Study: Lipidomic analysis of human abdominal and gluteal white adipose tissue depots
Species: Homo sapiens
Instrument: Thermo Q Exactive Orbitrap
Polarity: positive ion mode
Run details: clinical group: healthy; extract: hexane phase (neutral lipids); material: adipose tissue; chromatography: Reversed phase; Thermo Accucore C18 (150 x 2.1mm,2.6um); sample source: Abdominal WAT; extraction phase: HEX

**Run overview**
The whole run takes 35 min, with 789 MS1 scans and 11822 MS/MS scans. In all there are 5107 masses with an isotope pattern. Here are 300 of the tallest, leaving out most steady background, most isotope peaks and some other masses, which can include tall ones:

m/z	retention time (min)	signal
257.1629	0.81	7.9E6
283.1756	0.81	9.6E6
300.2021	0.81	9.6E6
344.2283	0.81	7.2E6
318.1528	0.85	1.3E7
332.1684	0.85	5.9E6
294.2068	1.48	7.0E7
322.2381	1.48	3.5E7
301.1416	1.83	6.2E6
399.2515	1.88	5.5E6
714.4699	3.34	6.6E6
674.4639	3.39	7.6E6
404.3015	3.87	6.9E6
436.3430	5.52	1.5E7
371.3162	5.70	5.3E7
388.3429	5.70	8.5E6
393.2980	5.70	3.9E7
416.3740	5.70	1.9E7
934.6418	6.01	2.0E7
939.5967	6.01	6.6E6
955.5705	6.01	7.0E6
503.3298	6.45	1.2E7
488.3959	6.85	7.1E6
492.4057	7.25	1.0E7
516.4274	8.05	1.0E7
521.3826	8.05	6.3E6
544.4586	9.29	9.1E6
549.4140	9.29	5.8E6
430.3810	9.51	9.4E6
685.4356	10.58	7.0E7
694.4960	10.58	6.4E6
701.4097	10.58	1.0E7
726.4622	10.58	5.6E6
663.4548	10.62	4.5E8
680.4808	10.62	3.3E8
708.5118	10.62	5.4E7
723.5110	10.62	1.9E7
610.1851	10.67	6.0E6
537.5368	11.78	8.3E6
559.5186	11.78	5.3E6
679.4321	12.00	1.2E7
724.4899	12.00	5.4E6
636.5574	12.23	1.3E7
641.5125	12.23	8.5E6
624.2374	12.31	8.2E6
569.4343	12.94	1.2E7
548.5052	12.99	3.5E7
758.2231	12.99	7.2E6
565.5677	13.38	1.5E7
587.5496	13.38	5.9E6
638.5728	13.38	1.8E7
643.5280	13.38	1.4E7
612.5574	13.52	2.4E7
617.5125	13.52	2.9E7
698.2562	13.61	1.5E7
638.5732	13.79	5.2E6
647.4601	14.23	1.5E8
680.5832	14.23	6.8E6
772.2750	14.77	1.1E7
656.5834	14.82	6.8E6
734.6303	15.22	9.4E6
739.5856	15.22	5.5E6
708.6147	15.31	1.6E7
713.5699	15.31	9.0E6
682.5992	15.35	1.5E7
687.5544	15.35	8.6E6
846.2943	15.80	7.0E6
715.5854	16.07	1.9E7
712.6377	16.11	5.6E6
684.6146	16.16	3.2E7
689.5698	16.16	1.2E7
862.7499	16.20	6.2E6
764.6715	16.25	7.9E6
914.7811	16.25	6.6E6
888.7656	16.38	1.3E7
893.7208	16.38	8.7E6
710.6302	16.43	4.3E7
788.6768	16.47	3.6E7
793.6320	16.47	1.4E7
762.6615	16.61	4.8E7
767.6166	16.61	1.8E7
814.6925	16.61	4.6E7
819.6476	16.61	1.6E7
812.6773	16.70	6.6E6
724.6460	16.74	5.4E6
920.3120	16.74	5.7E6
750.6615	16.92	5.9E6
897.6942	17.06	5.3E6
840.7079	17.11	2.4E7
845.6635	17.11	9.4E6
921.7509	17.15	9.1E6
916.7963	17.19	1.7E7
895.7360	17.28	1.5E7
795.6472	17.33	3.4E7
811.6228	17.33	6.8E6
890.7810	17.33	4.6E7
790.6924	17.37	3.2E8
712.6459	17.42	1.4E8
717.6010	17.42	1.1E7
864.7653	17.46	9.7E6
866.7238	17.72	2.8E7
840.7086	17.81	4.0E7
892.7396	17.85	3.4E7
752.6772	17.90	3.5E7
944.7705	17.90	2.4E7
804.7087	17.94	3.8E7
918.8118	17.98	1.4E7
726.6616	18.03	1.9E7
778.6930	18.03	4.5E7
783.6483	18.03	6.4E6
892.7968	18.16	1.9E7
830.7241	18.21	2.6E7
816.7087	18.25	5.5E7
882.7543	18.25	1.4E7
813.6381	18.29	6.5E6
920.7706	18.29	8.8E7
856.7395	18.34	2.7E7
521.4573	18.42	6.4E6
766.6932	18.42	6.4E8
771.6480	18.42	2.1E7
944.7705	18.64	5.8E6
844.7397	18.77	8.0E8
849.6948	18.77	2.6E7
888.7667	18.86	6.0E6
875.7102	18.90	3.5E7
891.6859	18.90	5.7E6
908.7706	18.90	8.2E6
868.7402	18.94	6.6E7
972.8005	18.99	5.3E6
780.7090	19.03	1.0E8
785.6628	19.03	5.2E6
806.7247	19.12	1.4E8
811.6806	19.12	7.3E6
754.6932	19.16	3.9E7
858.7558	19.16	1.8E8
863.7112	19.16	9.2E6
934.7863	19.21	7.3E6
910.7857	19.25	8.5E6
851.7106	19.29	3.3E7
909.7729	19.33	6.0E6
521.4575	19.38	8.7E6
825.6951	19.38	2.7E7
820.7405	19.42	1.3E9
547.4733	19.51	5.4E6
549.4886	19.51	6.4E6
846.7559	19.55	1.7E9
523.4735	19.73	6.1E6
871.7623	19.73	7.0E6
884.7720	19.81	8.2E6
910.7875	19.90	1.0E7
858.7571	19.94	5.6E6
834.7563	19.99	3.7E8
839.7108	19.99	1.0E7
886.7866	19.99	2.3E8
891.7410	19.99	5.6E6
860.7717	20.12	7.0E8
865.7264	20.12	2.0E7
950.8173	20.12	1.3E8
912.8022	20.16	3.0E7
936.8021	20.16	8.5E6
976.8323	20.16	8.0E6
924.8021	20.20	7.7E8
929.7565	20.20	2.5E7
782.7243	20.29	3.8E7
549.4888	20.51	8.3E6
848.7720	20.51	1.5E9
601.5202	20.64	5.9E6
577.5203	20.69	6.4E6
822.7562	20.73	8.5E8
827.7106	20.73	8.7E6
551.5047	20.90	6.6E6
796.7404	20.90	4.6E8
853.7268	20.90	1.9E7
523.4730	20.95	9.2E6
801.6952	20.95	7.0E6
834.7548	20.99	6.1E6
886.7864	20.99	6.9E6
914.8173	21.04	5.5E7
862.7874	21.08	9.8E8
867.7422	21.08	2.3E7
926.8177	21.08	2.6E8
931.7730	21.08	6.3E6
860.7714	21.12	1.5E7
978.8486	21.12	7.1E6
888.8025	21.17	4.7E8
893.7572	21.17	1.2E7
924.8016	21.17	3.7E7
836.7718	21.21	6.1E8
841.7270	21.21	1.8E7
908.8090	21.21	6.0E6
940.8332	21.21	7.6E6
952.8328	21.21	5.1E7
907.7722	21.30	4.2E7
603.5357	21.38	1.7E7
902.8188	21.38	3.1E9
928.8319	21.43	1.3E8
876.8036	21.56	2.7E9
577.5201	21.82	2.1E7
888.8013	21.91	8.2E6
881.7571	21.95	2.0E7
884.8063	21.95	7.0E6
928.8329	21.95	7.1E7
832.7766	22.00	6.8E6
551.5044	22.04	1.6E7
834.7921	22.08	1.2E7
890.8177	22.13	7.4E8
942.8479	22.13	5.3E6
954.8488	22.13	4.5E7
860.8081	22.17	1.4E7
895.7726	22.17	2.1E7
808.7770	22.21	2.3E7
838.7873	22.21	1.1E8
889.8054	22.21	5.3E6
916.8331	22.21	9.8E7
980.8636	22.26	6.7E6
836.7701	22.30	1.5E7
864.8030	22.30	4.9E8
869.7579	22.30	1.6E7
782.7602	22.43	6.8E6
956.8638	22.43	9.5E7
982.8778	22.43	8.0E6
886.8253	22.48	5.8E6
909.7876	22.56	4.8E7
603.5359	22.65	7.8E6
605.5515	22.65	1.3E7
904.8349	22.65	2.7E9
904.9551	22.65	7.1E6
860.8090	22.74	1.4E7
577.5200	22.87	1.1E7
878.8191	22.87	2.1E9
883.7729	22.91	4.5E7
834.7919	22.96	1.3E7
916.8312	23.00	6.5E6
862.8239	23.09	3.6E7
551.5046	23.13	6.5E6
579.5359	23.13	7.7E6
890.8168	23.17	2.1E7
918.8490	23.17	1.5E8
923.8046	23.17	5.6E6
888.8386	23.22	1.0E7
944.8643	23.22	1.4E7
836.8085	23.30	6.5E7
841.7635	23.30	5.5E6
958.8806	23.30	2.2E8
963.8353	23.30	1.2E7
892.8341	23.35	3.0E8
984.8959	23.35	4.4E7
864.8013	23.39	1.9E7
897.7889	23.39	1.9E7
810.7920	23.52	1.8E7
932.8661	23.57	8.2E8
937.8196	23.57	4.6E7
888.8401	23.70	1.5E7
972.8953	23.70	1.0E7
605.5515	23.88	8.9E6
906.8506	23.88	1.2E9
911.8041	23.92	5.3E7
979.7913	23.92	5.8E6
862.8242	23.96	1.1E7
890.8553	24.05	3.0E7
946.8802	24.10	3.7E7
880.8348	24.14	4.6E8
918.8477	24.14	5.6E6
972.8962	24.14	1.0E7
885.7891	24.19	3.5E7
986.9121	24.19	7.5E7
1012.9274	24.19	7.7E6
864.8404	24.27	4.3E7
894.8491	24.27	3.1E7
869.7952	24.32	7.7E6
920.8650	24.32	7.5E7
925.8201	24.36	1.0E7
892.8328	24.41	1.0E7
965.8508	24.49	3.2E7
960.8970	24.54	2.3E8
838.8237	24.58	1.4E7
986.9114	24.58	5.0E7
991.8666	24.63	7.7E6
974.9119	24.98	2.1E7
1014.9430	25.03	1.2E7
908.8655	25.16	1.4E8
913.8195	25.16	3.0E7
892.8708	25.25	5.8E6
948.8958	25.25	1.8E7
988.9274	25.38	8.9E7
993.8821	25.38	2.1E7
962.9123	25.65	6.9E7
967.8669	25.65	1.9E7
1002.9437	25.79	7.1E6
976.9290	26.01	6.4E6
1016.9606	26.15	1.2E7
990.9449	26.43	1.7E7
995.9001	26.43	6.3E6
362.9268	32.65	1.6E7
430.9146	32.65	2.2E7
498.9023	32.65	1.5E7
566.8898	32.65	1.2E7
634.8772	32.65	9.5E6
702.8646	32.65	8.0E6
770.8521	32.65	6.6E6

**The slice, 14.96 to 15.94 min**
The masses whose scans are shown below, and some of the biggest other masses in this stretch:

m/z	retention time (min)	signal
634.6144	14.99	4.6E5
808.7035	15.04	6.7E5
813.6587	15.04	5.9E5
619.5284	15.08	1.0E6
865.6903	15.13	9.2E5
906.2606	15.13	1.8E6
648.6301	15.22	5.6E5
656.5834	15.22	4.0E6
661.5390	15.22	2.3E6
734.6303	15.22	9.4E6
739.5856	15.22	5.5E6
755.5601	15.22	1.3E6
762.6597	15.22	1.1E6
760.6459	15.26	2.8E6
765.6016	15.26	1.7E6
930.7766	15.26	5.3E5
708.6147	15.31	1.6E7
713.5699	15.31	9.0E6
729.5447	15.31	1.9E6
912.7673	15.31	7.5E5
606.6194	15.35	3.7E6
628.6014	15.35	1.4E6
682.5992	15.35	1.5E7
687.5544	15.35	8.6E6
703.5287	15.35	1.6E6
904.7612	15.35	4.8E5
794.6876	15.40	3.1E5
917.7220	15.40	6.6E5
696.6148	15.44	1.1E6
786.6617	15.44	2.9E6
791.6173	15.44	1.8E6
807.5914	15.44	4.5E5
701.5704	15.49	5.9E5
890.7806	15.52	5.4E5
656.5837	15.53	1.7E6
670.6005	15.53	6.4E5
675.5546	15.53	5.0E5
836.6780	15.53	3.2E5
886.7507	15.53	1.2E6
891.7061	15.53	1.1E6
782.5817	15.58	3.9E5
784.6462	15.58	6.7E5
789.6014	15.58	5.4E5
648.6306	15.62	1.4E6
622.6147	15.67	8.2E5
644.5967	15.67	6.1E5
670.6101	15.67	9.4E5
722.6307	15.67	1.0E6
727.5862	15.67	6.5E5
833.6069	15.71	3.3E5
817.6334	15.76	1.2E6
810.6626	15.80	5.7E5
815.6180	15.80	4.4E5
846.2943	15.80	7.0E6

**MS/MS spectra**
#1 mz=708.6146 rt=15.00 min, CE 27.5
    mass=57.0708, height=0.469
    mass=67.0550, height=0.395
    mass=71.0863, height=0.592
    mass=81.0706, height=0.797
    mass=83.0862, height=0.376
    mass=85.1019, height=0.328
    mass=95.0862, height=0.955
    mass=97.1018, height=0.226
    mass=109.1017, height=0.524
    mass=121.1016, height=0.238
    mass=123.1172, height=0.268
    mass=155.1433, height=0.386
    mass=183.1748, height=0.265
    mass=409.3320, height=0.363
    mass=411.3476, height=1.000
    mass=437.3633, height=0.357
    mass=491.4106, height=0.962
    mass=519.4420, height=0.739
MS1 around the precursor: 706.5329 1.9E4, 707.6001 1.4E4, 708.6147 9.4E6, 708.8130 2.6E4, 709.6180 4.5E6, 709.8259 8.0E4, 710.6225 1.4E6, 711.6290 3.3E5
Level 3: TG 40:2 | C43H78O6 | [M+NH4]+.
Annotated peaks:
- m/z 57.0708 C4H9+
- m/z 67.0550 C5H7+
- m/z 71.0863 C5H11+
- m/z 81.0706 C6H9+
- m/z 83.0862 C6H11+
- m/z 85.1019 C6H13+
- m/z 95.0862 C7H11+
- m/z 97.1018 C7H13+
- m/z 109.1017 C8H13+
- m/z 155.1433 C10H19O+
- m/z 183.1748 C12H23O+
- m/z 409.3320 C25H45O4+
- m/z 411.3476 C25H47O4+
- m/z 437.3633 C27H49O4+
- m/z 491.4106 C31H55O4+
- m/z 519.4420 C33H59O4+

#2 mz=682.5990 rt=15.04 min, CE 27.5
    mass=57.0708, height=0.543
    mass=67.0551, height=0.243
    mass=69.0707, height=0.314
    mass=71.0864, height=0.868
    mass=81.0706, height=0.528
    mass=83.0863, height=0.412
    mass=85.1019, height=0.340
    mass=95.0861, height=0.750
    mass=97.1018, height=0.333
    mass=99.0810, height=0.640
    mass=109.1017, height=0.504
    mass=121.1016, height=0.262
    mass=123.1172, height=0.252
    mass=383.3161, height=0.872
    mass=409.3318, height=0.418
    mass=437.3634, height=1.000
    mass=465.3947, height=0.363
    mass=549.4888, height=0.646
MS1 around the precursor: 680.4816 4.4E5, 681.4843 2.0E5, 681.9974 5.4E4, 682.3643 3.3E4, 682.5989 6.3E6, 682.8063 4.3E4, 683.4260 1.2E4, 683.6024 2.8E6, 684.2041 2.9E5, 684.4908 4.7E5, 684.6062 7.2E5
[M+NH4]+ of TG 38:1, C41H76O6 (rule-based lipid annotation).
Annotated peaks:
- m/z 57.0708 C4H9+
- m/z 67.0551 C5H7+
- m/z 69.0707 C5H9+
- m/z 71.0864 C5H11+
- m/z 81.0706 C6H9+
- m/z 83.0863 C6H11+
- m/z 85.1019 C6H13+
- m/z 95.0861 C7H11+
- m/z 97.1018 C7H13+
- m/z 99.0810 C6H11O+
- m/z 109.1017 C8H13+
- m/z 383.3161 C23H43O4+
- m/z 409.3318 C25H45O4+
- m/z 437.3634 C27H49O4+
- m/z 465.3947 C29H53O4+
- m/z 549.4888 C35H65O4+

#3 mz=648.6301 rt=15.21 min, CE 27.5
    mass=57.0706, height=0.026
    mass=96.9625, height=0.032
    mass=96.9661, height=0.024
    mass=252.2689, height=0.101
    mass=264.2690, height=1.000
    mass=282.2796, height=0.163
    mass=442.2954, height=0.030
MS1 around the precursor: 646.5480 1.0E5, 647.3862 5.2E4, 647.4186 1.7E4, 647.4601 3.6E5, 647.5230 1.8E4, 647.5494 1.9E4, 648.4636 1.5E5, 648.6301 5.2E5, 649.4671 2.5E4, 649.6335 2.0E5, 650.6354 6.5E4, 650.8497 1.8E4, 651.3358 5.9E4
Cer 18:1;O2/24:1, C42H81NO3, [M+H]+; ceramide by its class-specific fragments.
Annotated peaks:
- m/z 252.2689 C17H34N+
- m/z 264.2690 C18H34N+
- m/z 282.2796 C18H36NO+

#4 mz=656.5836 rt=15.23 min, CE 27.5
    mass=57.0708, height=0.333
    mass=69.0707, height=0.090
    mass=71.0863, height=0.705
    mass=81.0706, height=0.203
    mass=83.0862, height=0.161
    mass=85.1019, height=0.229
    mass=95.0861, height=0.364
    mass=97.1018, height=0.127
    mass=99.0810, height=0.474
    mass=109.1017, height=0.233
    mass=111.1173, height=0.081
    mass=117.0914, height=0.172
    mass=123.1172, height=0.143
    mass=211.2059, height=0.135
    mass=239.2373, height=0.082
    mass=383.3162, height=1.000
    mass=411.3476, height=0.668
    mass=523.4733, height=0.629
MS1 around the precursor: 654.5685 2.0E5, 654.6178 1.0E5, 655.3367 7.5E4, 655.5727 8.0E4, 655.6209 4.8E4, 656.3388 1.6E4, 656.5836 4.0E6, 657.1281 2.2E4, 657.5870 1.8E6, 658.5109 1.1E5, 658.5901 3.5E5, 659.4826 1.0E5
Lipid: TG 36:0 (C39H74O6, [M+NH4]+). Only the total of carbons and double bonds is known.
Annotated peaks:
- m/z 57.0708 C4H9+
- m/z 69.0707 C5H9+
- m/z 71.0863 C5H11+
- m/z 81.0706 C6H9+
- m/z 83.0862 C6H11+
- m/z 85.1019 C6H13+
- m/z 95.0861 C7H11+
- m/z 97.1018 C7H13+
- m/z 99.0810 C6H11O+
- m/z 109.1017 C8H13+
- m/z 111.1173 C8H15+
- m/z 117.0914 C6H13O2+
- m/z 211.2059 C14H27O+
- m/z 239.2373 C16H31O+
- m/z 383.3162 C23H43O4+
- m/z 411.3476 C25H47O4+
- m/z 523.4733 C33H63O4+

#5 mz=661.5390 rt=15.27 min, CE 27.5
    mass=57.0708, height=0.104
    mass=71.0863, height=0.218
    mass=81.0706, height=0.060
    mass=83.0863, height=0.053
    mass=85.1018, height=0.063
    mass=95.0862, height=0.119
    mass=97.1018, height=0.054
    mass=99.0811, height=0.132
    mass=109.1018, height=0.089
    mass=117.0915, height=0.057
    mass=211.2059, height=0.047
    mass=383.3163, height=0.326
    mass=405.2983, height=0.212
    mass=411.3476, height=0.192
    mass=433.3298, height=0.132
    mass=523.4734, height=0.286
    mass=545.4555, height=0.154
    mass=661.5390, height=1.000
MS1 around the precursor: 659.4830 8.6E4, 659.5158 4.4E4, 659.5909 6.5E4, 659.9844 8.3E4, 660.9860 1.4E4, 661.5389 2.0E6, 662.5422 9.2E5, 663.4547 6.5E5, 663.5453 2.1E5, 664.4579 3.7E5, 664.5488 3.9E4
Appears at about the same time as scan 4, and the two masses fit one molecule, C39H74O6, as [M+NH4]+ there and [M+Na]+ here. So this ion is probably C39H74NaO6+.
Annotated peaks:
- m/z 57.0708 C4H9+
- m/z 71.0863 C5H11+
- m/z 81.0706 C6H9+
- m/z 83.0863 C6H11+
- m/z 85.1018 C6H13+
- m/z 95.0862 C7H11+
- m/z 97.1018 C7H13+
- m/z 99.0811 C6H11O+
- m/z 109.1018 C8H13+
- m/z 117.0915 C6H13O2+
- m/z 211.2059 C14H27O+
- m/z 405.2983 C23H42NaO4+
- m/z 433.3298 C25H46NaO4+
- m/z 545.4555 C33H62NaO4+
- m/z 661.5390 precursor

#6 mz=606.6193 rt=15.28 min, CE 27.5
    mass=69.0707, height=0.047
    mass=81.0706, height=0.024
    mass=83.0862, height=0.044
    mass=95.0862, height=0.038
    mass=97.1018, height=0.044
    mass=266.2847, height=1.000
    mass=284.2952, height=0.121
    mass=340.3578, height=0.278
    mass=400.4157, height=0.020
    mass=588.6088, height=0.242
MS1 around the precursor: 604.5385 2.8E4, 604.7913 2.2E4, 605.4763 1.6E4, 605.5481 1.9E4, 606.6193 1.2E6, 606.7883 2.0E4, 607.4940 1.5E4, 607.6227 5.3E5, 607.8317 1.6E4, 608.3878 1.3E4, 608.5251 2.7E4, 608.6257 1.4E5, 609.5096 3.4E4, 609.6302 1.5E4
Ion formula C40H80NO2+; adduct and structure open. (p = 1.00).
Annotated peaks:
- m/z 69.0707 C5H9+
- m/z 83.0862 C6H11+
- m/z 97.1018 C7H13+
- m/z 266.2847 C18H36N+
- m/z 284.2952 C18H38NO+
- m/z 340.3578 C22H46NO+
- m/z 588.6088 C40H78NO+ (H2O lost)

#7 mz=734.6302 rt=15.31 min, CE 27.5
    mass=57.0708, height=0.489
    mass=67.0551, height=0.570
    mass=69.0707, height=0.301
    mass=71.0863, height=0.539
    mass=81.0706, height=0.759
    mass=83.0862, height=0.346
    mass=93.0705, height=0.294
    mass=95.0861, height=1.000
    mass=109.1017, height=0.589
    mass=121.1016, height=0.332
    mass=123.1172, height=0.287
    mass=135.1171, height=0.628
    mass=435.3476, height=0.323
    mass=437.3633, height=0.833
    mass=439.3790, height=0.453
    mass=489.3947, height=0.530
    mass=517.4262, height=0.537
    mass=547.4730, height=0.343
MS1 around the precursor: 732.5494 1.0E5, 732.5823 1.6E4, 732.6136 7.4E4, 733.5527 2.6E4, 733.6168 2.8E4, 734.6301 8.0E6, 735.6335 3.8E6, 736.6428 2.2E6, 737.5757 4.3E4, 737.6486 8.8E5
triacylglycerol; TG 42:3; C45H80O6; [M+NH4]+.
Annotated peaks:
- m/z 57.0708 C4H9+
- m/z 67.0551 C5H7+
- m/z 69.0707 C5H9+
- m/z 71.0863 C5H11+
- m/z 81.0706 C6H9+
- m/z 83.0862 C6H11+
- m/z 93.0705 C7H9+
- m/z 95.0861 C7H11+
- m/z 109.1017 C8H13+
- m/z 435.3476 C27H47O4+
- m/z 437.3633 C27H49O4+
- m/z 439.3790 C27H51O4+
- m/z 489.3947 C31H53O4+
- m/z 517.4262 C33H57O4+
- m/z 547.4730 C35H63O4+

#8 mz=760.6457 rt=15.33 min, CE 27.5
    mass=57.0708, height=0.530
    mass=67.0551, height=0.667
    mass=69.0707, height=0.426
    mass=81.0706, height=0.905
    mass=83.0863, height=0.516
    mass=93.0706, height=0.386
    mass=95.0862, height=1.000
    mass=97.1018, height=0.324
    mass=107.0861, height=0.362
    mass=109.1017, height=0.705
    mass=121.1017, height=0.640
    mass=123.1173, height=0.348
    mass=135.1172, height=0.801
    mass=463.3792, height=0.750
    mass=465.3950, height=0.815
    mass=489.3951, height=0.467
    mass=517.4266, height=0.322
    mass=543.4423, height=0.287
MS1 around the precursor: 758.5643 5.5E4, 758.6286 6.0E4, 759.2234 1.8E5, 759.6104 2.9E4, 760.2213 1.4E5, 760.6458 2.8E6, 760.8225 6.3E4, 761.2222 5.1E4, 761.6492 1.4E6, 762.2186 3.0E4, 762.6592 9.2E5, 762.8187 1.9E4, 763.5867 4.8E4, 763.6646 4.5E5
[M+NH4]+ of TG 44:4, C47H82O6 (rule-based lipid annotation).
Annotated peaks:
- m/z 57.0708 C4H9+
- m/z 67.0551 C5H7+
- m/z 69.0707 C5H9+
- m/z 81.0706 C6H9+
- m/z 83.0863 C6H11+
- m/z 93.0706 C7H9+
- m/z 95.0862 C7H11+
- m/z 97.1018 C7H13+
- m/z 107.0861 C8H11+
- m/z 109.1017 C8H13+
- m/z 463.3792 C29H51O4+
- m/z 465.3950 C29H53O4+
- m/z 489.3951 C31H53O4+
- m/z 517.4266 C33H57O4+
- m/z 543.4423 C35H59O4+

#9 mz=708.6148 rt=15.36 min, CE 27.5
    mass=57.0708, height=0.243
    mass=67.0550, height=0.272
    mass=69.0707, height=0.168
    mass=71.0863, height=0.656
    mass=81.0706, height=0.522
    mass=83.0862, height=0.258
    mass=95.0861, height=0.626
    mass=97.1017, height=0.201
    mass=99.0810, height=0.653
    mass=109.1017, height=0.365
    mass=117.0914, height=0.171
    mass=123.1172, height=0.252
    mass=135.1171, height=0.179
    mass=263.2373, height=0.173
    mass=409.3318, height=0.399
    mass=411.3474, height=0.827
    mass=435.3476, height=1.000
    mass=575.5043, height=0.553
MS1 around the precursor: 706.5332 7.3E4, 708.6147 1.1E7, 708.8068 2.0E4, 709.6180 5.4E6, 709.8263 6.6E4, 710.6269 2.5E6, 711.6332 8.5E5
Level 3: TG 40:2 | C43H78O6 | [M+NH4]+.
Annotated peaks:
- m/z 57.0708 C4H9+
- m/z 67.0550 C5H7+
- m/z 69.0707 C5H9+
- m/z 71.0863 C5H11+
- m/z 81.0706 C6H9+
- m/z 83.0862 C6H11+
- m/z 95.0861 C7H11+
- m/z 97.1017 C7H13+
- m/z 99.0810 C6H11O+
- m/z 109.1017 C8H13+
- m/z 117.0914 C6H13O2+
- m/z 263.2373 C18H31O+
- m/z 409.3318 C25H45O4+
- m/z 411.3474 C25H47O4+
- m/z 435.3476 C27H47O4+
- m/z 575.5043 C37H67O4+

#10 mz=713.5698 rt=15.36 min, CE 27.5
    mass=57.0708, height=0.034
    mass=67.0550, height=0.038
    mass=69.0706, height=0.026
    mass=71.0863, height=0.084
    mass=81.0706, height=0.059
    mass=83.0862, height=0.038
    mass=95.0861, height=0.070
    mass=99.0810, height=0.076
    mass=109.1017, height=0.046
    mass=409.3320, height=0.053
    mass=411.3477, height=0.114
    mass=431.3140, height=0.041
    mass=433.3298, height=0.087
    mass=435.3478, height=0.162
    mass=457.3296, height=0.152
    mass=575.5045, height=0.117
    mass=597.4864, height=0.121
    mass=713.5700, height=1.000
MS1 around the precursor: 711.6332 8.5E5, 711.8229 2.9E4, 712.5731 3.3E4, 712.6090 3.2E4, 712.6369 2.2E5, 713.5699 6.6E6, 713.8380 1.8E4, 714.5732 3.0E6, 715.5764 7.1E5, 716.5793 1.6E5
This mass peaks at the same time as that of scan 1, and together they fit one molecule, C43H78O6, as [M+NH4]+ there and [M+Na]+ here. That would make the ion C43H78NaO6+.
Annotated peaks:
- m/z 57.0708 C4H9+
- m/z 67.0550 C5H7+
- m/z 69.0706 C5H9+
- m/z 71.0863 C5H11+
- m/z 81.0706 C6H9+
- m/z 83.0862 C6H11+
- m/z 95.0861 C7H11+
- m/z 99.0810 C6H11O+
- m/z 109.1017 C8H13+
- m/z 431.3140 C25H44NaO4+
- m/z 433.3298 C25H46NaO4+
- m/z 457.3296 C27H46NaO4+
- m/z 597.4864 C37H66NaO4+
- m/z 713.5700 precursor

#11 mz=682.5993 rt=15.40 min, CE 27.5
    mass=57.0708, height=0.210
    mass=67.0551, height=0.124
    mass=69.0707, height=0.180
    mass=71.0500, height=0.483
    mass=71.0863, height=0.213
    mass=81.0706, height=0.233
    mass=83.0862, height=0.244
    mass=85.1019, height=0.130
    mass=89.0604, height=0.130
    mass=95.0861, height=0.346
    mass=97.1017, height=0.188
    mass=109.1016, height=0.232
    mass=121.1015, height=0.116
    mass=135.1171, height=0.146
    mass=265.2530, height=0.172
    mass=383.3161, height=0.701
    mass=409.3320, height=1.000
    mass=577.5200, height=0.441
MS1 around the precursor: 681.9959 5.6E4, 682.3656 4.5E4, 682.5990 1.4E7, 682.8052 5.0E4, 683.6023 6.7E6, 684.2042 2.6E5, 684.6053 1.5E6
Likely formula C41H76O6 ([M+NH4]+, ion C41H80NO6+). (p = 0.99).
Annotated peaks:
- m/z 57.0708 C4H9+
- m/z 67.0551 C5H7+
- m/z 69.0707 C5H9+
- m/z 71.0500 C4H7O+
- m/z 71.0863 C5H11+
- m/z 81.0706 C6H9+
- m/z 83.0862 C6H11+
- m/z 85.1019 C6H13+
- m/z 95.0861 C7H11+
- m/z 97.1017 C7H13+
- m/z 109.1016 C8H13+
- m/z 265.2530 C18H33O+
- m/z 383.3161 C23H43O4+
- m/z 409.3320 C25H45O4+
- m/z 577.5200 C37H69O4+

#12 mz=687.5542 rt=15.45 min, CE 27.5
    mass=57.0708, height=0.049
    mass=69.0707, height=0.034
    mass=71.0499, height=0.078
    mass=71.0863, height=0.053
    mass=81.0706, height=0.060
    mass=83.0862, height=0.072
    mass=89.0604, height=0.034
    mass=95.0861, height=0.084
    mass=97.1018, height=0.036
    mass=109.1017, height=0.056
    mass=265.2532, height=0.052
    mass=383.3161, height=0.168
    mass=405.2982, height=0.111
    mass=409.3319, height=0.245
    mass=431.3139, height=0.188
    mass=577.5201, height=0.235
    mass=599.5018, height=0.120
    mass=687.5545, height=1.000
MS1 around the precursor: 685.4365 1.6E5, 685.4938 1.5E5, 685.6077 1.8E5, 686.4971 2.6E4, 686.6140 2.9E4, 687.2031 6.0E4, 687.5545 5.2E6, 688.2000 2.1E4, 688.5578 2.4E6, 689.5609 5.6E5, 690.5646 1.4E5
This mass peaks at the same time as that of scan 2, and together they fit one molecule, C41H76O6, as [M+NH4]+ there and [M+Na]+ here. The ion is then C41H76NaO6+.
Annotated peaks:
- m/z 57.0708 C4H9+
- m/z 69.0707 C5H9+
- m/z 71.0499 C4H7O+
- m/z 71.0863 C5H11+
- m/z 81.0706 C6H9+
- m/z 83.0862 C6H11+
- m/z 95.0861 C7H11+
- m/z 97.1018 C7H13+
- m/z 109.1017 C8H13+
- m/z 265.2532 C18H33O+
- m/z 405.2982 C23H42NaO4+
- m/z 431.3139 C25H44NaO4+
- m/z 599.5018 C37H68NaO4+ (C4H8O2 lost)
- m/z 687.5545 precursor

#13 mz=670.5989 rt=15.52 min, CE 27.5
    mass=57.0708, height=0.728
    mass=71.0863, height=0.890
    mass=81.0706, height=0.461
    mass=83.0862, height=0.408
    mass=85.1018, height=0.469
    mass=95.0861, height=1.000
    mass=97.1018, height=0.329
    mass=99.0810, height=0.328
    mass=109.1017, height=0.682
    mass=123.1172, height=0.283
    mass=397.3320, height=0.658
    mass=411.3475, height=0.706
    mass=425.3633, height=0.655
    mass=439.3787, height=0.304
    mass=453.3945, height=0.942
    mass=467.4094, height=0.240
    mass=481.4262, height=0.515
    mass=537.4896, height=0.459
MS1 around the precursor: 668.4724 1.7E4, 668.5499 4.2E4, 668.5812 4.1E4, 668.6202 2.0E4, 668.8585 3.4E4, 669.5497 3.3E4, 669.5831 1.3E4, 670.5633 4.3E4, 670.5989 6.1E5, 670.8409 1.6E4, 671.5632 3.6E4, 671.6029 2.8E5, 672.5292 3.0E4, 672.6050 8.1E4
triacylglycerol; TG 37:0; C40H76O6; [M+NH4]+.
Annotated peaks:
- m/z 57.0708 C4H9+
- m/z 71.0863 C5H11+
- m/z 81.0706 C6H9+
- m/z 83.0862 C6H11+
- m/z 85.1018 C6H13+
- m/z 95.0861 C7H11+
- m/z 97.1018 C7H13+
- m/z 99.0810 C6H11O+
- m/z 109.1017 C8H13+
- m/z 397.3320 C24H45O4+
- m/z 411.3475 C25H47O4+
- m/z 425.3633 C26H49O4+
- m/z 439.3787 C27H51O4+
- m/z 453.3945 C28H53O4+
- m/z 481.4262 C30H57O4+
- m/z 537.4896 C34H65O4+

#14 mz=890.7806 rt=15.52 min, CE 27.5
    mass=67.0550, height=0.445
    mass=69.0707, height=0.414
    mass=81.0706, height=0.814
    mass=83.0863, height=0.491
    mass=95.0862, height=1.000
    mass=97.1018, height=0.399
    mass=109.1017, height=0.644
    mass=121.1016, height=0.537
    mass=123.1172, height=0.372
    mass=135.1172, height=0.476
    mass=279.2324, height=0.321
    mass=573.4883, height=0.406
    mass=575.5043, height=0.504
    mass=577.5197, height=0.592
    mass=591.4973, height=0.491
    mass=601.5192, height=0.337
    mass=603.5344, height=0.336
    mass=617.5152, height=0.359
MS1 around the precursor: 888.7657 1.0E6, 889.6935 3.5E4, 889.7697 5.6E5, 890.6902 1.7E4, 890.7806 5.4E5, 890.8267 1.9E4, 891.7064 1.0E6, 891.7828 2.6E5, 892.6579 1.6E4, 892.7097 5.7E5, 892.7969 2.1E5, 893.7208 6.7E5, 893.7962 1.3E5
Best ion formula, uncertain: C55H104NO7+.
Annotated peaks:
- m/z 67.0550 C5H7+
- m/z 69.0707 C5H9+
- m/z 81.0706 C6H9+
- m/z 83.0863 C6H11+
- m/z 95.0862 C7H11+
- m/z 97.1018 C7H13+
- m/z 109.1017 C8H13+
- m/z 279.2324 C18H31O2+
- m/z 573.4883 C37H65O4+
- m/z 575.5043 C37H67O4+
- m/z 577.5197 C37H69O4+
- m/z 617.5152 C39H69O5+

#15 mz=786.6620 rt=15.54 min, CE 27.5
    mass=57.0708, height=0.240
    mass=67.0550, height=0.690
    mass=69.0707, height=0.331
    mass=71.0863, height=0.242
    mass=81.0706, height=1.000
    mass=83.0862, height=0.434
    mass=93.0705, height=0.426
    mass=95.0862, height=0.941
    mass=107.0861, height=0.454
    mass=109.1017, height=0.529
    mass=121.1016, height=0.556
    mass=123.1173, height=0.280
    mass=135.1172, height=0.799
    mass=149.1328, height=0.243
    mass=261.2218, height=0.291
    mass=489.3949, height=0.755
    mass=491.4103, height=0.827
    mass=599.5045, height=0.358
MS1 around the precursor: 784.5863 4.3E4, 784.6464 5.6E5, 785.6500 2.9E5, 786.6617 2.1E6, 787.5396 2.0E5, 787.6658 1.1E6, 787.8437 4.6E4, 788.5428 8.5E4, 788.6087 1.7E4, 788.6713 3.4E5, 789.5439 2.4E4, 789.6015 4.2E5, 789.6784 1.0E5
Lipid: TG 46:5 (C49H84O6, [M+NH4]+). Sum composition; the individual chains are not resolved.
Annotated peaks:
- m/z 57.0708 C4H9+
- m/z 67.0550 C5H7+
- m/z 69.0707 C5H9+
- m/z 71.0863 C5H11+
- m/z 81.0706 C6H9+
- m/z 83.0862 C6H11+
- m/z 93.0705 C7H9+
- m/z 95.0862 C7H11+
- m/z 107.0861 C8H11+
- m/z 109.1017 C8H13+
- m/z 261.2218 C18H29O+
- m/z 489.3949 C31H53O4+
- m/z 491.4103 C31H55O4+
- m/z 599.5045 C39H67O4+

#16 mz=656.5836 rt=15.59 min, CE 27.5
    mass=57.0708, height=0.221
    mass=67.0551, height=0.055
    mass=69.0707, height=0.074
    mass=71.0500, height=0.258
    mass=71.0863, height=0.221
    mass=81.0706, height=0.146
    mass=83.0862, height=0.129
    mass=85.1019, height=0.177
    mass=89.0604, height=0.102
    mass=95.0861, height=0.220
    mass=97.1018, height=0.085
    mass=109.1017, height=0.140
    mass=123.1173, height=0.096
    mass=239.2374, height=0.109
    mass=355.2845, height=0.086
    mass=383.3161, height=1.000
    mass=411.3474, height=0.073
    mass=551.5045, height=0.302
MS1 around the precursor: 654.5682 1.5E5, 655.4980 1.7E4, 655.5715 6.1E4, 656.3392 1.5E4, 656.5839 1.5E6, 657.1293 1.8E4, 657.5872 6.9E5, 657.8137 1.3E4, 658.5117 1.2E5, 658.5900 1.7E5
Likely formula C39H74O6 ([M+NH4]+, ion C39H78NO6+). (p = 0.99).
Annotated peaks:
- m/z 57.0708 C4H9+
- m/z 67.0551 C5H7+
- m/z 69.0707 C5H9+
- m/z 71.0500 C4H7O+
- m/z 71.0863 C5H11+
- m/z 81.0706 C6H9+
- m/z 83.0862 C6H11+
- m/z 85.1019 C6H13+
- m/z 95.0861 C7H11+
- m/z 97.1018 C7H13+
- m/z 109.1017 C8H13+
- m/z 239.2374 C16H31O+
- m/z 383.3161 C23H43O4+
- m/z 411.3474 C25H47O4+
- m/z 551.5045 C35H67O4+

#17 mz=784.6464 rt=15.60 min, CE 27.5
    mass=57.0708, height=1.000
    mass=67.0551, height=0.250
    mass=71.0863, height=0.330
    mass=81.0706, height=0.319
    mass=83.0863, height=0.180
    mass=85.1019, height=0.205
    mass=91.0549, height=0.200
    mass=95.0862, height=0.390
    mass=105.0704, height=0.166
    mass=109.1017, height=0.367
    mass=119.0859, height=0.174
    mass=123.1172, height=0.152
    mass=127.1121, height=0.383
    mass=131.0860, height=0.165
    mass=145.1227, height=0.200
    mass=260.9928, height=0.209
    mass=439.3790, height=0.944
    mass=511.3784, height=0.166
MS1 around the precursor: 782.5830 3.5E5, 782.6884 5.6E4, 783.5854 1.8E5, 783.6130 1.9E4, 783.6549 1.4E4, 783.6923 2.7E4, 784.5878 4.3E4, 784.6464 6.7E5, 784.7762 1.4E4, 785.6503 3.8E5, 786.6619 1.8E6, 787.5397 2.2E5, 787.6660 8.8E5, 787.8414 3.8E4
Likely formula C49H82O6 ([M+NH4]+, ion C49H86NO6+). (p = 0.99).
Annotated peaks:
- m/z 57.0708 C4H9+
- m/z 67.0551 C5H7+
- m/z 71.0863 C5H11+
- m/z 81.0706 C6H9+
- m/z 83.0863 C6H11+
- m/z 85.1019 C6H13+
- m/z 91.0549 C7H7+
- m/z 95.0862 C7H11+
- m/z 105.0704 C8H9+
- m/z 109.1017 C8H13+
- m/z 119.0859 C9H11+
- m/z 127.1121 C8H15O+
- m/z 131.0860 C10H11+
- m/z 145.1227 C8H17O2+
- m/z 439.3790 C27H51O4+

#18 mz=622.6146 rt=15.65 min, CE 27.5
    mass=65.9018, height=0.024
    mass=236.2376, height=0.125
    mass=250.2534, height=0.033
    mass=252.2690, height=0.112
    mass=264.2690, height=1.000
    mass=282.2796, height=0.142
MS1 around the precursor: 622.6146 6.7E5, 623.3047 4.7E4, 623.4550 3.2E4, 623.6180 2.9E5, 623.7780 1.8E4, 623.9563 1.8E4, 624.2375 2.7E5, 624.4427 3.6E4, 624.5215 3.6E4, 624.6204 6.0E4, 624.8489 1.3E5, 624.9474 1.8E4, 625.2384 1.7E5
The fragments point to ceramide: Cer 18:1;O2/22:0, C40H79NO3, [M+H]+. Double-bond positions are not determined.
Annotated peaks:
- m/z 236.2376 C16H30N+
- m/z 252.2690 C17H34N+
- m/z 264.2690 C18H34N+
- m/z 282.2796 C18H36NO+

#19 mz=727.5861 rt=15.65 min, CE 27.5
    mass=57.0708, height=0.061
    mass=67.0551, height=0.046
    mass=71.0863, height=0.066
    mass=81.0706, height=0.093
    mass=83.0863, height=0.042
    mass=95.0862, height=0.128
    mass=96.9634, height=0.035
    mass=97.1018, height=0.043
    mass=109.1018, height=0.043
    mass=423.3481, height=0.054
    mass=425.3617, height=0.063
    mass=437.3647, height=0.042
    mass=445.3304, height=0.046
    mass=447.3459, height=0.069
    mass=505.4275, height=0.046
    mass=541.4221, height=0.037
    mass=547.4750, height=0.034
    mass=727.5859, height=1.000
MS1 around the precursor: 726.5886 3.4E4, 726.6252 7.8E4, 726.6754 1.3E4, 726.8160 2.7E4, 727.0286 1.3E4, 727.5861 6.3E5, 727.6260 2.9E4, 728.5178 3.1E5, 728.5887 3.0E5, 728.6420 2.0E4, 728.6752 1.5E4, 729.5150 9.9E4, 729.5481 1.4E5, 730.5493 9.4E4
Likely formula C44H80O6 ([M+Na]+, ion C44H80NaO6+). (p = 0.92).
Annotated peaks:
- m/z 57.0708 C4H9+
- m/z 67.0551 C5H7+
- m/z 71.0863 C5H11+
- m/z 81.0706 C6H9+
- m/z 83.0863 C6H11+
- m/z 95.0862 C7H11+
- m/z 97.1018 C7H13+
- m/z 109.1018 C8H13+
- m/z 423.3481 C26H47O4+
- m/z 425.3617 C24H50NaO4+
- m/z 437.3647 C27H49O4+
- m/z 445.3304 C26H46NaO4+
- m/z 447.3459 C26H48NaO4+
- m/z 505.4275 C32H57O4+
- m/z 547.4750 C35H63O4+
- m/z 727.5859 precursor

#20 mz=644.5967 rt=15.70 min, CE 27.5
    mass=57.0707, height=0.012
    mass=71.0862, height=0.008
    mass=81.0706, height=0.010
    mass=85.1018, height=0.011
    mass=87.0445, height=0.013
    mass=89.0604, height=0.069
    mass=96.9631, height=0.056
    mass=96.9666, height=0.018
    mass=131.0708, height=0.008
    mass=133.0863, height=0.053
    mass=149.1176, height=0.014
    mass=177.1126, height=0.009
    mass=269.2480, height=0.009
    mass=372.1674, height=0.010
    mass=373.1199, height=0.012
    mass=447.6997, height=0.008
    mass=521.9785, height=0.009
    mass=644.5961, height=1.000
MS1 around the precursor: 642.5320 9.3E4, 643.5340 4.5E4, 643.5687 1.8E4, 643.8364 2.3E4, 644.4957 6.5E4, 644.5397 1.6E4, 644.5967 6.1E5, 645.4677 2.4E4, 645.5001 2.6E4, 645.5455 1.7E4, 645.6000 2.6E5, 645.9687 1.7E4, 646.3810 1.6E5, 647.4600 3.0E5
Appears at about the same time as scan 18, and together they fit one molecule, C40H79NO3, as [M+H]+ there and [M+Na]+ here. [M+Na]+ of Cer 40:1;O2, C40H79NO3. This ion alone may not settle the call. (p = 0.91).
Annotated peaks:
- m/z 57.0707 C4H9+
- m/z 71.0862 C5H11+
- m/z 81.0706 C6H9+
- m/z 85.1018 C6H13+
- m/z 87.0445 C4H7O2+
- m/z 131.0708 C6H11O3+
- m/z 269.2480 C17H33O2+
- m/z 644.5961 precursor

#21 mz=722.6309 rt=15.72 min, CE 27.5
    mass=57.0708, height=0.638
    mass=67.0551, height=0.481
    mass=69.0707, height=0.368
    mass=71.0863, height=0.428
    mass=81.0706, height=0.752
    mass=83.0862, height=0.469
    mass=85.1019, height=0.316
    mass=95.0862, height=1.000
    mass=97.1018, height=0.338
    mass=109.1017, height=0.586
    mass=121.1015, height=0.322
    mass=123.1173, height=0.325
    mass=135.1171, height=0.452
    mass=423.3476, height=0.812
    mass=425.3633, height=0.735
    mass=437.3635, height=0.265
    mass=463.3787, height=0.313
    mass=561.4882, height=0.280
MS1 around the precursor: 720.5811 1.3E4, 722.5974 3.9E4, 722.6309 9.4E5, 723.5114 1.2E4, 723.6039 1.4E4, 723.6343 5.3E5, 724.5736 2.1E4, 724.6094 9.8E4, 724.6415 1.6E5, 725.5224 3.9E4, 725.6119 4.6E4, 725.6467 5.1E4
Elutes with scan 19, and together they fit one molecule, C44H80O6, as [M+Na]+ there and [M+NH4]+ here. Lipid: TG 41:2 (C44H80O6, [M+NH4]+).
Annotated peaks:
- m/z 57.0708 C4H9+
- m/z 67.0551 C5H7+
- m/z 69.0707 C5H9+
- m/z 71.0863 C5H11+
- m/z 81.0706 C6H9+
- m/z 83.0862 C6H11+
- m/z 85.1019 C6H13+
- m/z 95.0862 C7H11+
- m/z 97.1018 C7H13+
- m/z 109.1017 C8H13+
- m/z 423.3476 C26H47O4+
- m/z 425.3633 C26H49O4+
- m/z 437.3635 C27H49O4+
- m/z 463.3787 C29H51O4+

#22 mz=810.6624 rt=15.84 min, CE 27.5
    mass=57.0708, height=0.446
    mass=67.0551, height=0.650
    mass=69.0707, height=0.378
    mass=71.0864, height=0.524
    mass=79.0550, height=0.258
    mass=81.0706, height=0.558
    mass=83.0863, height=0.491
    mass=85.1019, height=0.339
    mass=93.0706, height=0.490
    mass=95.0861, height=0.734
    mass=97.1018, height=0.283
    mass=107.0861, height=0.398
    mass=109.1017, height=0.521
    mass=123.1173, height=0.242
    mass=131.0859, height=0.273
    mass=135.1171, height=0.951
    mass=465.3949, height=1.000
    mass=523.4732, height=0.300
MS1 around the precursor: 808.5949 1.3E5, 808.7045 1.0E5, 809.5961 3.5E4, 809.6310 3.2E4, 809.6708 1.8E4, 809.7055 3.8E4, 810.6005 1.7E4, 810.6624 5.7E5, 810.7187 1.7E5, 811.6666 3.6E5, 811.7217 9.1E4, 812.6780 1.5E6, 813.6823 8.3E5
triacylglycerol; TG 48:7; C51H84O6; [M+NH4]+.
Annotated peaks:
- m/z 57.0708 C4H9+
- m/z 67.0551 C5H7+
- m/z 69.0707 C5H9+
- m/z 71.0864 C5H11+
- m/z 79.0550 C6H7+
- m/z 81.0706 C6H9+
- m/z 83.0863 C6H11+
- m/z 85.1019 C6H13+
- m/z 93.0706 C7H9+
- m/z 95.0861 C7H11+
- m/z 97.1018 C7H13+
- m/z 107.0861 C8H11+
- m/z 109.1017 C8H13+
- m/z 131.0859 C10H11+
- m/z 465.3949 C29H53O4+
- m/z 523.4732 C33H63O4+

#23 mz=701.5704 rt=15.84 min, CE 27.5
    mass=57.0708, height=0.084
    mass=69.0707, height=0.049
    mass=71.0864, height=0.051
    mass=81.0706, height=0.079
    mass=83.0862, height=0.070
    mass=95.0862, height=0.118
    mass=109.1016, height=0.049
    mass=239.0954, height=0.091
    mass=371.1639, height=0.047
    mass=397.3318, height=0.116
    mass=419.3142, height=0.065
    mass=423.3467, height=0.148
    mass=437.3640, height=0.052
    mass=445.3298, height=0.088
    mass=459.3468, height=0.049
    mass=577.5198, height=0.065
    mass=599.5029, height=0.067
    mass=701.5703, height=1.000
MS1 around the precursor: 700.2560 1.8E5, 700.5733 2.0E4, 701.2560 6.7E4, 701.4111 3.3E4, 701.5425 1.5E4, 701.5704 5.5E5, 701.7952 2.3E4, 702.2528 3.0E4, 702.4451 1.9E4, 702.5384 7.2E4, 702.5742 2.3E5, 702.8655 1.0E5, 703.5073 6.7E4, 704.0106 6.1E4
Best ion formula, uncertain: C42H78NaO6+.
Annotated peaks:
- m/z 57.0708 C4H9+
- m/z 69.0707 C5H9+
- m/z 71.0864 C5H11+
- m/z 81.0706 C6H9+
- m/z 83.0862 C6H11+
- m/z 95.0862 C7H11+
- m/z 109.1016 C8H13+
- m/z 419.3142 C24H44NaO4+
- m/z 423.3467 C24H48NaO4+
- m/z 437.3640 C27H49O4+
- m/z 445.3298 C26H46NaO4+
- m/z 459.3468 C27H48NaO4+
- m/z 599.5029 C37H68NaO4+
- m/z 701.5703 precursor

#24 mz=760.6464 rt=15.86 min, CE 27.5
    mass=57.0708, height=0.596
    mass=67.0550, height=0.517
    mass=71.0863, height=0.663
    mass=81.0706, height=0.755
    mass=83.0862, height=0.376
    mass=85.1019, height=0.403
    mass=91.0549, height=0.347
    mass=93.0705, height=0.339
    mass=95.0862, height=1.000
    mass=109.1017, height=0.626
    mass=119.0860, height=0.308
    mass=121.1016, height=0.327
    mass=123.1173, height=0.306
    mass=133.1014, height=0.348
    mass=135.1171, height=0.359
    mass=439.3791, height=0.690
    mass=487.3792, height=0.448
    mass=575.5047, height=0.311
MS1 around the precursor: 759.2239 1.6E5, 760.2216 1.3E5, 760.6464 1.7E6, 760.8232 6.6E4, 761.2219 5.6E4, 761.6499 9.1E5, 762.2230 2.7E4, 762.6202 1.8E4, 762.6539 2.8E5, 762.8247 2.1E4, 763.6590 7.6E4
Level 3: TG 44:4 | C47H82O6 | [M+NH4]+. Sum composition; the individual chains are not resolved.
Annotated peaks:
- m/z 57.0708 C4H9+
- m/z 67.0550 C5H7+
- m/z 71.0863 C5H11+
- m/z 81.0706 C6H9+
- m/z 83.0862 C6H11+
- m/z 85.1019 C6H13+
- m/z 91.0549 C7H7+
- m/z 93.0705 C7H9+
- m/z 95.0862 C7H11+
- m/z 109.1017 C8H13+
- m/z 119.0860 C9H11+
- m/z 133.1014 C10H13+
- m/z 439.3791 C27H51O4+
- m/z 487.3792 C31H51O4+
- m/z 575.5047 C37H67O4+

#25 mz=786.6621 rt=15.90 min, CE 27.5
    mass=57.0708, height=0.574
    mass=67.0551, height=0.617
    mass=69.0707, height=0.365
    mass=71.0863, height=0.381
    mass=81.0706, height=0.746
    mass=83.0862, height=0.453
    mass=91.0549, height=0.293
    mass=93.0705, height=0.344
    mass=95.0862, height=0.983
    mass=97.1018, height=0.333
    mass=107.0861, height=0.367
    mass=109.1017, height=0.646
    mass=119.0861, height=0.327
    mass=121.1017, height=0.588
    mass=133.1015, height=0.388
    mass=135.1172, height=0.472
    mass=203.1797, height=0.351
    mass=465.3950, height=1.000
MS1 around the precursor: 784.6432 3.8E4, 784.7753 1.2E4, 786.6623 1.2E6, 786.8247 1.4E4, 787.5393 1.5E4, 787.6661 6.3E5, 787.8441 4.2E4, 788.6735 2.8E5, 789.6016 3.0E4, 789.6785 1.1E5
triacylglycerol; TG 46:5; C49H84O6; [M+NH4]+.
Annotated peaks:
- m/z 57.0708 C4H9+
- m/z 67.0551 C5H7+
- m/z 69.0707 C5H9+
- m/z 71.0863 C5H11+
- m/z 81.0706 C6H9+
- m/z 83.0862 C6H11+
- m/z 91.0549 C7H7+
- m/z 93.0705 C7H9+
- m/z 95.0862 C7H11+
- m/z 97.1018 C7H13+
- m/z 107.0861 C8H11+
- m/z 109.1017 C8H13+
- m/z 119.0861 C9H11+
- m/z 133.1015 C10H13+
- m/z 203.1797 C15H23+
- m/z 465.3950 C29H53O4+

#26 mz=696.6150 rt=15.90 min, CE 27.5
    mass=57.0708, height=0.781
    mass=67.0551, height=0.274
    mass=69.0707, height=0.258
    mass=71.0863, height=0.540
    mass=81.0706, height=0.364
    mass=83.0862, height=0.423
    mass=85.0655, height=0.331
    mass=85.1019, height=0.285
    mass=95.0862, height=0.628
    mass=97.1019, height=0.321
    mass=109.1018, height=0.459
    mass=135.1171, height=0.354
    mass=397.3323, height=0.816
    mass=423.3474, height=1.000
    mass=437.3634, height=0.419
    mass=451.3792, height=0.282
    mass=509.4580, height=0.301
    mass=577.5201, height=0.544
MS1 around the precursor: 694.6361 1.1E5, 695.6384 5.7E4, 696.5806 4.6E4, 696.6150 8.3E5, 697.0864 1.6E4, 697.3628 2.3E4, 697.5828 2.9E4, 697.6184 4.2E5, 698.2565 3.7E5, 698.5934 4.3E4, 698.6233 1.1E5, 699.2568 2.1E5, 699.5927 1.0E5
[M+NH4]+ of TG 39:1, C42H78O6 (rule-based lipid annotation).
Annotated peaks:
- m/z 57.0708 C4H9+
- m/z 67.0551 C5H7+
- m/z 69.0707 C5H9+
- m/z 71.0863 C5H11+
- m/z 81.0706 C6H9+
- m/z 83.0862 C6H11+
- m/z 85.0655 C5H9O+
- m/z 85.1019 C6H13+
- m/z 95.0862 C7H11+
- m/z 97.1019 C7H13+
- m/z 109.1018 C8H13+
- m/z 397.3323 C24H45O4+
- m/z 423.3474 C26H47O4+
- m/z 437.3634 C27H49O4+
- m/z 451.3792 C28H51O4+
- m/z 509.4580 C32H61O4+
- m/z 577.5201 C37H69O4+

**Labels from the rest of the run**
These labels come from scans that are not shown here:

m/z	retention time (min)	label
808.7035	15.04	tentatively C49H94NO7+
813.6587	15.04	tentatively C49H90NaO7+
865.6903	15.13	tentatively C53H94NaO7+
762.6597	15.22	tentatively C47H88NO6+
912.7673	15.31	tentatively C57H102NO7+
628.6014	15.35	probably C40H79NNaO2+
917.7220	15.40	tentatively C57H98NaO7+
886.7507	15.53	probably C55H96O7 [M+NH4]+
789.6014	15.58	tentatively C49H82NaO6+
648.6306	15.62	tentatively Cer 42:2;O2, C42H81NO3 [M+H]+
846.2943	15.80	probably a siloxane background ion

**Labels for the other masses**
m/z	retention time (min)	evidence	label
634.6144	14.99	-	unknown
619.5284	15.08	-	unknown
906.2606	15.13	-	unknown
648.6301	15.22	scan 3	Cer 18:1;O2/24:1, C42H81NO3 [M+H]+
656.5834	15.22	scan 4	TG 36:0, C39H74O6 [M+NH4]+
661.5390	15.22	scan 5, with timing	probably [M+Na]+ of the molecule that gives 656.5834 (TG 36:0)
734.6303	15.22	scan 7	TG 42:3, C45H80O6 [M+NH4]+
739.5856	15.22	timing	probably [M+Na]+ of the molecule that gives 734.6303 (TG 42:3)
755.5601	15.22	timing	probably [M+K]+ of the molecule that gives 734.6303 (TG 42:3)
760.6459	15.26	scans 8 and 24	TG 44:4, C47H82O6 [M+NH4]+
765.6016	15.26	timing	probably [M+Na]+ of the molecule that gives 760.6459 (TG 44:4)
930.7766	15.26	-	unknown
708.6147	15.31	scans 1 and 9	TG 40:2, C43H78O6 [M+NH4]+
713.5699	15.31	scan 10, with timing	probably [M+Na]+ of the molecule that gives 708.6147 (TG 40:2)
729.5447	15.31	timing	probably [M+K]+ of the molecule that gives 708.6147 (TG 40:2)
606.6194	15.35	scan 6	C40H80NO2+
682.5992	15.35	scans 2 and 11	TG 38:1, C41H76O6 [M+NH4]+
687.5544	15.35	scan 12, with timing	probably [M+Na]+ of the molecule that gives 682.5992 (TG 38:1)
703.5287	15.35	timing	probably [M+K]+ of the molecule that gives 682.5992 (TG 38:1)
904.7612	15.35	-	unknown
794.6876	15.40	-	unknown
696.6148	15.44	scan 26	TG 39:1, C42H78O6 [M+NH4]+
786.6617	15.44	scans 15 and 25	TG 46:5, C49H84O6 [M+NH4]+
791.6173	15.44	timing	probably [M+Na]+ of the molecule that gives 786.6617 (TG 46:5)
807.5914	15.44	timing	probably [M+K]+ of the molecule that gives 786.6617 (TG 46:5)
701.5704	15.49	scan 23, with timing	probably [M+Na]+ of the molecule that gives 696.6148 (TG 39:1)
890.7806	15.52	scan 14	tentatively C55H104NO7+
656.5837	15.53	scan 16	probably C39H74O6 [M+NH4]+
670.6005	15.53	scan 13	TG 37:0, C40H76O6 [M+NH4]+
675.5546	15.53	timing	probably [M+Na]+ of the molecule that gives 670.6005 (TG 37:0)
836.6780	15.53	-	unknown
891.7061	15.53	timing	probably [M+Na]+ of the molecule that gives 886.7507 (C55H96O7)
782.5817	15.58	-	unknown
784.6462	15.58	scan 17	probably C49H82O6 [M+NH4]+
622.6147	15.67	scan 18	Cer 18:1;O2/22:0, C40H79NO3 [M+H]+
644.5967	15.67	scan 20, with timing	probably [M+Na]+ of the molecule that gives 622.6147 (Cer 18:1;O2/22:0)
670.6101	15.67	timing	probably [M+Na]+ of the molecule that gives 648.6306 (tentatively Cer 42:2;O2)
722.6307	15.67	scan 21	TG 41:2, C44H80O6 [M+NH4]+
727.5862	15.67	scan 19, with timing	probably [M+Na]+ of the molecule that gives 722.6307 (TG 41:2)
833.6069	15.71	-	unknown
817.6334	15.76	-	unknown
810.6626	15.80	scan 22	TG 48:7, C51H84O6 [M+NH4]+
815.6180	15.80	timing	probably [M+Na]+ of the molecule that gives 810.6626 (TG 48:7)

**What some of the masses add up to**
- At 15.22 min, 3 masses probably come from one molecule, TG 42:3 (C45H80O6): 734.6303 [M+NH4]+, 739.5856 [M+Na]+ and 755.5601 [M+K]+.
- At 15.22 min, 2 masses probably come from one molecule, TG 36:0 (C39H74O6): 656.5834 [M+NH4]+ and 661.5390 [M+Na]+.
- At 15.26 min, 2 masses probably come from one molecule, TG 44:4 (C47H82O6): 760.6459 [M+NH4]+ and 765.6016 [M+Na]+.
- At 15.31 min, 3 masses probably come from one molecule, TG 40:2 (C43H78O6): 708.6147 [M+NH4]+, 713.5699 [M+Na]+ and 729.5447 [M+K]+.
- At 15.35 min, 3 masses probably come from one molecule, TG 38:1 (C41H76O6): 682.5992 [M+NH4]+, 687.5544 [M+Na]+ and 703.5287 [M+K]+.
- At 15.44 min, 3 masses probably come from one molecule, TG 46:5 (C49H84O6): 786.6617 [M+NH4]+, 791.6173 [M+Na]+ and 807.5914 [M+K]+.
- At 15.44 min, 2 masses probably come from one molecule, TG 39:1 (C42H78O6): 696.6148 [M+NH4]+ and 701.5704 [M+Na]+.
- At 15.53 min, 2 masses probably come from one molecule, TG 37:0 (C40H76O6): 670.6005 [M+NH4]+ and 675.5546 [M+Na]+.
- At 15.53 min, 2 masses probably come from one molecule, C55H96O7: 886.7507 [M+NH4]+ and 891.7061 [M+Na]+.
- At 15.62 min, 2 masses probably come from one molecule, tentatively Cer 42:2;O2 (C42H81NO3): 648.6306 [M+H]+ and 670.6101 [M+Na]+.
- At 15.67 min, 2 masses probably come from one molecule, TG 41:2 (C44H80O6): 722.6307 [M+NH4]+ and 727.5862 [M+Na]+.
- At 15.67 min, 2 masses probably come from one molecule, Cer 18:1;O2/22:0 (C40H79NO3): 622.6147 [M+H]+ and 644.5967 [M+Na]+.
- At 15.80 min, 2 masses probably come from one molecule, TG 48:7 (C51H84O6): 810.6626 [M+NH4]+ and 815.6180 [M+Na]+.